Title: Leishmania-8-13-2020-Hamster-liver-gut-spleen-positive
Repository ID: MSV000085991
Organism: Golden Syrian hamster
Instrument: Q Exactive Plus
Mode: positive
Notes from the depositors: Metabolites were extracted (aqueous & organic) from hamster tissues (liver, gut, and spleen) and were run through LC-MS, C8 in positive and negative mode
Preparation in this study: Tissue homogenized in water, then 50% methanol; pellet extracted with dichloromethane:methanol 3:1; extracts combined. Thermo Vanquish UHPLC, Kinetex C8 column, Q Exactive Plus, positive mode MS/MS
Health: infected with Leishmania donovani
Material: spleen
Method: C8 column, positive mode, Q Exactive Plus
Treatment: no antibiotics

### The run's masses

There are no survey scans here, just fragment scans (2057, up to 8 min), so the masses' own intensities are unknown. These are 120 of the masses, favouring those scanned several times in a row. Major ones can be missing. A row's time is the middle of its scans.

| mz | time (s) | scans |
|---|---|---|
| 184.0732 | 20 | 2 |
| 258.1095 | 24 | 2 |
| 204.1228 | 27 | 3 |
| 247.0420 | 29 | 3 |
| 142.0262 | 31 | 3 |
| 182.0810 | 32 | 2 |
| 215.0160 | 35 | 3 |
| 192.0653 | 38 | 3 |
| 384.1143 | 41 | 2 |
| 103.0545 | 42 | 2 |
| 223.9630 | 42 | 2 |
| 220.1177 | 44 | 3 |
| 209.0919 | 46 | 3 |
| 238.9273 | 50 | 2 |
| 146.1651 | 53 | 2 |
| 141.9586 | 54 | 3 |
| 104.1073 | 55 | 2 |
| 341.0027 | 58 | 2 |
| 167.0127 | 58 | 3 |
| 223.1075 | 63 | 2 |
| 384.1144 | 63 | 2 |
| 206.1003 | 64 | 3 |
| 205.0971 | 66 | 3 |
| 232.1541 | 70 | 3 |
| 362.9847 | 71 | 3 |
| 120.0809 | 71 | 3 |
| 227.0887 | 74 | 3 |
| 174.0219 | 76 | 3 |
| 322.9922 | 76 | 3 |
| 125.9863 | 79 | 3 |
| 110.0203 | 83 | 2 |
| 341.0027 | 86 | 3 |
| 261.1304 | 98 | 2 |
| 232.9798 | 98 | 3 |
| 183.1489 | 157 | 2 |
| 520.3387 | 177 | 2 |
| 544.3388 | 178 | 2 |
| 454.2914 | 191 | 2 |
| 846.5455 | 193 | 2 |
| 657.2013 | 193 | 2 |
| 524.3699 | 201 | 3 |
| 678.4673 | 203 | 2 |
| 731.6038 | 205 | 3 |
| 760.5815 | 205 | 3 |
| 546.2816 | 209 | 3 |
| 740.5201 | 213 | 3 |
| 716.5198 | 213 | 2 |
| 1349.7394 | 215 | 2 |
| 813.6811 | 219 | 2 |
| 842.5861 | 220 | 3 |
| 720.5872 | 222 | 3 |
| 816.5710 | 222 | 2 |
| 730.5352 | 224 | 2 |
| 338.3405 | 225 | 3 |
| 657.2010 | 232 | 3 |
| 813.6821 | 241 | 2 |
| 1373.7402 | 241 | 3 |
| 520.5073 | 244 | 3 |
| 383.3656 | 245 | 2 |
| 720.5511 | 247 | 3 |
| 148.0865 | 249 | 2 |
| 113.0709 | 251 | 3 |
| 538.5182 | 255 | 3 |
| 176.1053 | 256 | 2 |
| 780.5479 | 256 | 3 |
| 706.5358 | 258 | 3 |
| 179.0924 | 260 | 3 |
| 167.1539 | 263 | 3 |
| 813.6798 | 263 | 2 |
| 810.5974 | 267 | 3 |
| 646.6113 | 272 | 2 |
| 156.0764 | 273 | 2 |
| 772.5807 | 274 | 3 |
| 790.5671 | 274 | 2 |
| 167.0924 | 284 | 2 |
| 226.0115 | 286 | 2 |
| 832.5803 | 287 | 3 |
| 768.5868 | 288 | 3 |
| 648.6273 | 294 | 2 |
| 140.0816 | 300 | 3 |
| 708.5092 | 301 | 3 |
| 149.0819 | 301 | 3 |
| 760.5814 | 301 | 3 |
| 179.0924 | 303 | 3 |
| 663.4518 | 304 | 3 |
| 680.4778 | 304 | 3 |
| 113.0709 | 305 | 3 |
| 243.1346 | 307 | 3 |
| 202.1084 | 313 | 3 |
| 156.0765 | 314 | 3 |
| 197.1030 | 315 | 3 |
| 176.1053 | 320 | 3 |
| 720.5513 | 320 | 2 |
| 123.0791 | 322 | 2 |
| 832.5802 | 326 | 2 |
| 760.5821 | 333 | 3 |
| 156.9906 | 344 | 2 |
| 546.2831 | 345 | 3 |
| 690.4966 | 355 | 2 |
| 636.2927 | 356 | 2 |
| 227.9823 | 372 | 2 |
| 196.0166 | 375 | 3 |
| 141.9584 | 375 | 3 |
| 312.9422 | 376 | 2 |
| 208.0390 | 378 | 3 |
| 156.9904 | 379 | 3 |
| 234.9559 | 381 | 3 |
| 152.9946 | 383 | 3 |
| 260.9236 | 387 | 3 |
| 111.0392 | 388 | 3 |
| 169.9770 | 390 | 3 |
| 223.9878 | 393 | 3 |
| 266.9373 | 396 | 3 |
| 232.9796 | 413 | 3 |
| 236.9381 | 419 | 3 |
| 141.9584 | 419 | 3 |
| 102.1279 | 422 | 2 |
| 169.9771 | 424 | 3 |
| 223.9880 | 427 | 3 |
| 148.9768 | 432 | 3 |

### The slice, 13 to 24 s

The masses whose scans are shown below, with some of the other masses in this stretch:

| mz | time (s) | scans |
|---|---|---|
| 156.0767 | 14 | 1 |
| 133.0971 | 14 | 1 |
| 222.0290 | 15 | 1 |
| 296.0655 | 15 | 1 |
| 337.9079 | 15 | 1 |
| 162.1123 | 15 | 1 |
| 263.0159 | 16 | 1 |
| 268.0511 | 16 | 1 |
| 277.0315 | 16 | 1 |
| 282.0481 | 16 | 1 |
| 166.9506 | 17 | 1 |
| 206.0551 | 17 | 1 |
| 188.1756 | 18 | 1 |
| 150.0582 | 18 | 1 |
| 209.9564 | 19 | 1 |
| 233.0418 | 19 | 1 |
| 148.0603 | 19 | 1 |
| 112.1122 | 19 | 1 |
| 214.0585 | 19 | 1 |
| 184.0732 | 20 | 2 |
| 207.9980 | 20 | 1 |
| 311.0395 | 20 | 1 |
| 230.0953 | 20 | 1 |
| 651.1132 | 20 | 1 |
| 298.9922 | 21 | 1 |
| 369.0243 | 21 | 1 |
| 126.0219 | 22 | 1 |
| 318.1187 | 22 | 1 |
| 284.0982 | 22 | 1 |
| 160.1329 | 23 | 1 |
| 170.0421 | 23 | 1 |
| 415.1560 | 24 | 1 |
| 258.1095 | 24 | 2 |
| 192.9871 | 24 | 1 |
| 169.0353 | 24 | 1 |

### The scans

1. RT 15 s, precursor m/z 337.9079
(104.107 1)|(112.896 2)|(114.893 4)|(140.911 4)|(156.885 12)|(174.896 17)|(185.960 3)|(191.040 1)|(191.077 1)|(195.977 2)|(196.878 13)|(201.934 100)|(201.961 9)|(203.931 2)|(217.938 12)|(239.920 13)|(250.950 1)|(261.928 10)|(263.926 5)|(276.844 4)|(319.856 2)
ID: Formula candidates: C9H7BrCl2N3O2+ 0.23. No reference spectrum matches.

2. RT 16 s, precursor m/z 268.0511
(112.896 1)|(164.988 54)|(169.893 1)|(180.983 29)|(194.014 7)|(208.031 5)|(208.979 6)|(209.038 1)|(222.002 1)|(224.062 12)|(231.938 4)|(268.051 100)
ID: [M+K]+ of C9H15N3O2S; best candidate, uncertain: Ergothioneine, C[N+](C)(C)C(Cc1cnc([S-])[nH]1)C(=O)O. This ion alone may not settle the call.
Assigned peaks:
268.051 C9H15KN3O2S+ precursor
224.062 C8H15KN3S+
208.979 C6H6KN2O2S+
208.031 C7H11KN3S+
194.014 C6H9KN3S+
180.983 C5H6KN2OS+
164.988 C5H6KN2S+

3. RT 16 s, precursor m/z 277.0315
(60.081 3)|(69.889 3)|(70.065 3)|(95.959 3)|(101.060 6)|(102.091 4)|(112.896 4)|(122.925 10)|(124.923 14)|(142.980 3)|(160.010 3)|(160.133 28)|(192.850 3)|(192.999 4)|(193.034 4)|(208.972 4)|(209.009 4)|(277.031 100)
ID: Reads as inorganic or metal-containing ion. A better scan would help confirm this.

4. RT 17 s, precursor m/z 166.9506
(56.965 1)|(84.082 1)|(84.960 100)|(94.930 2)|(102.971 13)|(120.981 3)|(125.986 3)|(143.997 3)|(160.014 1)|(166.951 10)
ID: Reads as inorganic or metal-containing ion.

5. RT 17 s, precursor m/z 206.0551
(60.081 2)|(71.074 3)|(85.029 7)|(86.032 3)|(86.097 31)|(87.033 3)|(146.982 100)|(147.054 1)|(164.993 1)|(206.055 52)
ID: Likely Phosphocholine, C[N+](C)(C)CCOP(=O)([O-])O (C5H14NO4P, [M+Na]+).
Possible structures for C5H14NO4P [M+Na]+ (probability):
Phosphocholine, C[N+](C)(C)CCOP(=O)([O-])O, p=0.90
something else, p=0.10
Assigned peaks:
206.055 C5H14NNaO4P+ precursor
146.982 C2H5NaO4P+
86.097 C5H12N+

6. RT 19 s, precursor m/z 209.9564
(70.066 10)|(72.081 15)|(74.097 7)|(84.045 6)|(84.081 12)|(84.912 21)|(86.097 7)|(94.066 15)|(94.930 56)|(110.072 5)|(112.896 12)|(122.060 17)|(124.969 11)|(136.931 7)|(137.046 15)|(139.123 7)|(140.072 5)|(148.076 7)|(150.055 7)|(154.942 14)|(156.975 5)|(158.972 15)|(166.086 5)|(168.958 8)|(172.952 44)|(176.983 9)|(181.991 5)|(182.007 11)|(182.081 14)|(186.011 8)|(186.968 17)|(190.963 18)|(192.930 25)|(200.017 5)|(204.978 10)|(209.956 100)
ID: Neutral losses: NH3 to 192.930. No confident formula. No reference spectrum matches.

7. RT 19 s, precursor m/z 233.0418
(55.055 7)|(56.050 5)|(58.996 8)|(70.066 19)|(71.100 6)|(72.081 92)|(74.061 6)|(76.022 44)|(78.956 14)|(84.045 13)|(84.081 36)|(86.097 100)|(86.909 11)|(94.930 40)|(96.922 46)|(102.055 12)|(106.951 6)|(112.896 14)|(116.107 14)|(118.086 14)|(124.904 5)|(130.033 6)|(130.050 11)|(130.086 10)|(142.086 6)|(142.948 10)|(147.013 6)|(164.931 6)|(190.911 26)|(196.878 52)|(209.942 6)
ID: By mass alone: 130.050 C5H8NO3+, 102.055 C4H8NO2+, 74.061 C3H8NO+, 55.055 C4H7+. No confident formula. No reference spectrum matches.

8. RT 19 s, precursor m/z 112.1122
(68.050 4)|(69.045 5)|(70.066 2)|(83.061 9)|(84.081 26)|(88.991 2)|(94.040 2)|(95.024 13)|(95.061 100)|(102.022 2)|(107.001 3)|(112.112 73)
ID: The ion is C7H14N+. Possibly formed in the source.

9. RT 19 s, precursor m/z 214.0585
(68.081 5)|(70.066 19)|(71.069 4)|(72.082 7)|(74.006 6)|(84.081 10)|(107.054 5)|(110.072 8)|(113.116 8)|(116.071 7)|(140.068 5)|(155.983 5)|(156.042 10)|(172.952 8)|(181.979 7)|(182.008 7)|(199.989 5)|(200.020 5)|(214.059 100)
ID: Tentative composition C6H13KN3O3+. This ion alone may not settle the call.

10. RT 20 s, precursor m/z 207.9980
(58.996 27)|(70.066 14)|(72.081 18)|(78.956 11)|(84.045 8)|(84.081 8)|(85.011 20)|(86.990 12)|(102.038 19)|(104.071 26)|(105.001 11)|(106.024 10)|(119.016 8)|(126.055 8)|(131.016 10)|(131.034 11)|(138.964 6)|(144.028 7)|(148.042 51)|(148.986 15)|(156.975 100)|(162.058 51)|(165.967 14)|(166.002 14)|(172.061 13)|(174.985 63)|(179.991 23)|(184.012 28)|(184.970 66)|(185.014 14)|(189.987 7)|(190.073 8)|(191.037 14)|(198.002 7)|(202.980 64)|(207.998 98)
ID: Neutral losses: C5H7NO3 to 78.956. No confident formula. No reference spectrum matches.

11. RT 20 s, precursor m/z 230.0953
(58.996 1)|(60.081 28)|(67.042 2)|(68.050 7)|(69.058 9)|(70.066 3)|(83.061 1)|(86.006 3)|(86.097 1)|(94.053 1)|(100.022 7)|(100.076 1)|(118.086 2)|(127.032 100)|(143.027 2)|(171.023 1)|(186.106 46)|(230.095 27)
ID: Appears at about the same time as scan 2, and the two masses fit one molecule, C9H15N3O2S, as [M+K]+ there and [M+H]+ here. [M+H]+ of Ergothioneine (C9H15N3O2S); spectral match. C[N+](C)(C)C(Cc1c[nH]c(=S)[nH]1)C(=O)[O-].
Assigned peaks:
230.095 C9H16N3O2S+ precursor
186.106 C8H16N3S+
171.023 C6H7N2O2S+
143.027 C5H7N2OS+
127.032 C5H7N2S+
100.022 C4H6NS+
86.006 C3H4NS+
83.061 C4H7N2+
68.050 C4H6N+
60.081 C3H10N+ protonated trimethylamine

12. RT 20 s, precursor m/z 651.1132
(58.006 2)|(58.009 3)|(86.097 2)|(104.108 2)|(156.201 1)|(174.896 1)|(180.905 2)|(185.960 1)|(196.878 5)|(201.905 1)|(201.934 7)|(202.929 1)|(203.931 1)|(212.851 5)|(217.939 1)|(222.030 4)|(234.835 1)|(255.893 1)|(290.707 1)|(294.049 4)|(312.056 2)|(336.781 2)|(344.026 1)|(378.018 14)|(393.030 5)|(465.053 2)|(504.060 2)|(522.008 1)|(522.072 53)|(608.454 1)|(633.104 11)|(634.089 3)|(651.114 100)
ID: Neutral losses: H2O to 633.104, C5H7NO3 to 522.072. Formula candidates: C29H29Cl2N2O11+ 0.10. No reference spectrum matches.

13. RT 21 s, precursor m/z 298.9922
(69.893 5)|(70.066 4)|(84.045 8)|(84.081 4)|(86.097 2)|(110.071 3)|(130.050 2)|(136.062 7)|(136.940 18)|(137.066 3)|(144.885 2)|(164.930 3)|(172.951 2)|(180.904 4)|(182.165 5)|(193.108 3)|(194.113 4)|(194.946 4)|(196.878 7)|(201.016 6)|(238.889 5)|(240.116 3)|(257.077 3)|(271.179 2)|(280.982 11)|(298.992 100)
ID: Neutral losses: H2O to 280.982, H3PO4 to 201.016, C6H10O5 to 136.940. By mass alone: 86.097 C5H12N+, 84.081 C5H10N+, 84.045 C4H6NO+, 70.066 C4H8N+. No confident formula. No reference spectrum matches.

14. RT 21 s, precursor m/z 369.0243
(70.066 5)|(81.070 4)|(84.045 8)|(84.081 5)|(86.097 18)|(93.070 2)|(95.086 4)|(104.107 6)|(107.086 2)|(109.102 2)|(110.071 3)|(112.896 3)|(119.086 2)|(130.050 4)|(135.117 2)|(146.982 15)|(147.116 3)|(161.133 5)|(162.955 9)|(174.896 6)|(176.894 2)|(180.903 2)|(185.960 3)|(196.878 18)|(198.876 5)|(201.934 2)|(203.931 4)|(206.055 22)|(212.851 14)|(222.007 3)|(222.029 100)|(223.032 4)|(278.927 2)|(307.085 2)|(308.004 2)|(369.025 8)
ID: By mass alone: 161.133 C12H17+, 104.107 C5H14NO+, 86.097 C5H12N+, 84.081 C5H10N+, 84.045 C4H6NO+. No confident formula. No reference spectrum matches.

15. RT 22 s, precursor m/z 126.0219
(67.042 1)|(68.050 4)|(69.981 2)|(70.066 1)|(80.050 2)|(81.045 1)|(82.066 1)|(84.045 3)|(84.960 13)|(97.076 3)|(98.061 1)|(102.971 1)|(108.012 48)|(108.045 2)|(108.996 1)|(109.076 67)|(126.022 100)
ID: Taurine, NCCS(=O)(=O)O; C2H7NO3S, [M+H]+. No standard was run.

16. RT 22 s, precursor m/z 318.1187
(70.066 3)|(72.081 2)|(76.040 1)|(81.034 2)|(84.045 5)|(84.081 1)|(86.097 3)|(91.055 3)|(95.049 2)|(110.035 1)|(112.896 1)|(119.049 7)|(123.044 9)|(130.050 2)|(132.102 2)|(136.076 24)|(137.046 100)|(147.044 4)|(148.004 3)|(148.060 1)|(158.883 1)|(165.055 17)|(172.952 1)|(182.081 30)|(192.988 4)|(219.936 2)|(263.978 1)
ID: Formula candidates: C13H20NO8+ 0.57; C14H24NO3S2+ 0.16. If C13H20NO8+: assigned product ions: 182.081 C9H12NO3+, 165.055 C9H9O3+, 137.046 C4H9O5+, 123.044 C7H7O2+, 119.049 C8H7O+. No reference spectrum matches.

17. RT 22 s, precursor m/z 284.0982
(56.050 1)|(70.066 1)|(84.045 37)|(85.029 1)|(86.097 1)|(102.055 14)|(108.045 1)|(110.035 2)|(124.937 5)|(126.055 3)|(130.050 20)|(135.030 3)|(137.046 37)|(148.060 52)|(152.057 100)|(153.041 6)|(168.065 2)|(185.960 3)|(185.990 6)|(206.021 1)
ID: [M+H]+ of C10H13N5O5; best candidate, uncertain: Guanosine, Nc1nc2c(ncn2C2OC(CO)C(O)C2O)c(=O)[nH]1.
Possible structures for C10H13N5O5 [M+H]+ (probability):
Guanosine, Nc1nc2c(ncn2C2OC(CO)C(O)C2O)c(=O)[nH]1, p=0.70
something else, p=0.30
Assigned peaks:
153.041 C5H5N4O2+
152.057 C5H6N5O+
148.060 C5H10NO4+
130.050 C5H8NO3+
102.055 C4H8NO2+
84.045 C4H6NO+

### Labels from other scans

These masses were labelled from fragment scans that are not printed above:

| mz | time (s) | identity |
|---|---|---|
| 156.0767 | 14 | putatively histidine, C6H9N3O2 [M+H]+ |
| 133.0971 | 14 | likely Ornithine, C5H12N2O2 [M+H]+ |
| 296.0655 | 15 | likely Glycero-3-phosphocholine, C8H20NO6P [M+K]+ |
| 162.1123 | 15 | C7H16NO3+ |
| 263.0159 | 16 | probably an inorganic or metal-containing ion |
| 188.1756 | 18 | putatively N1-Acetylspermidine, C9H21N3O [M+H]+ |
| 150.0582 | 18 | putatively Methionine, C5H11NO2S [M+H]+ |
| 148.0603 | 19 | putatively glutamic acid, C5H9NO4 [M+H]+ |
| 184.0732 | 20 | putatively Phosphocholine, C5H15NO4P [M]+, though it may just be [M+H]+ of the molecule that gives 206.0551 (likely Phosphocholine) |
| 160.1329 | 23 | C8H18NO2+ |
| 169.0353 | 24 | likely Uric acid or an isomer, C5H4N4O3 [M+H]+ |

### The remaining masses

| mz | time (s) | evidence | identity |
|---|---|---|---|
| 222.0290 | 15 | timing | probably [M+K]+ of the molecule that gives 206.0551 (likely Phosphocholine) |
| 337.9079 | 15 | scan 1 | unlabelled |
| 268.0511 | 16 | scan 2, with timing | probably [M+K]+ of the molecule that gives 230.0953 (putatively Ergothioneine) |
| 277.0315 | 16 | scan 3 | probably an inorganic or metal-containing ion |
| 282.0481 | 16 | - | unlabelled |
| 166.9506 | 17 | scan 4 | probably an inorganic or metal-containing ion |
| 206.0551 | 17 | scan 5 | likely Phosphocholine, C5H14NO4P [M+Na]+ |
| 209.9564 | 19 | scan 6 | unlabelled |
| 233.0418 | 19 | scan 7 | unlabelled |
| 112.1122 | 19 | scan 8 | probably C7H14N+ |
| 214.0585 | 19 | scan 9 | tentatively C6H13KN3O3+ |
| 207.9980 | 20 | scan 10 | unlabelled |
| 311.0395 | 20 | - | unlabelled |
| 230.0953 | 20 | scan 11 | putatively Ergothioneine, C9H15N3O2S [M+H]+ |
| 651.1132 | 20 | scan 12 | unlabelled |
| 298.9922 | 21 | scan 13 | unlabelled |
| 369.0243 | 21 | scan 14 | unlabelled |
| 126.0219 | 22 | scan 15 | likely Taurine, C2H7NO3S [M+H]+ |
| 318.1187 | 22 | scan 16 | unlabelled |
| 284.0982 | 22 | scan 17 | tentatively Guanosine, C10H13N5O5 [M+H]+ |
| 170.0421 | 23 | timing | probably [M+Na]+ of the molecule that gives 148.0603 (putatively glutamic acid) |
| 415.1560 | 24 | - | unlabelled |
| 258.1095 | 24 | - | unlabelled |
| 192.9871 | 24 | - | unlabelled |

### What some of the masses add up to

- At 17 s, 2 masses probably come from one molecule, likely Phosphocholine (C5H14NO4P): 206.0551 [M+Na]+ and 222.0290 [M+K]+.
- At 19 s, 2 masses probably come from one molecule, putatively glutamic acid (C5H9NO4): 148.0603 [M+H]+ and 170.0421 [M+Na]+.
- At 20 s, 2 masses probably come from one molecule, putatively Ergothioneine (C9H15N3O2S): 230.0953 [M+H]+ and 268.0511 [M+K]+.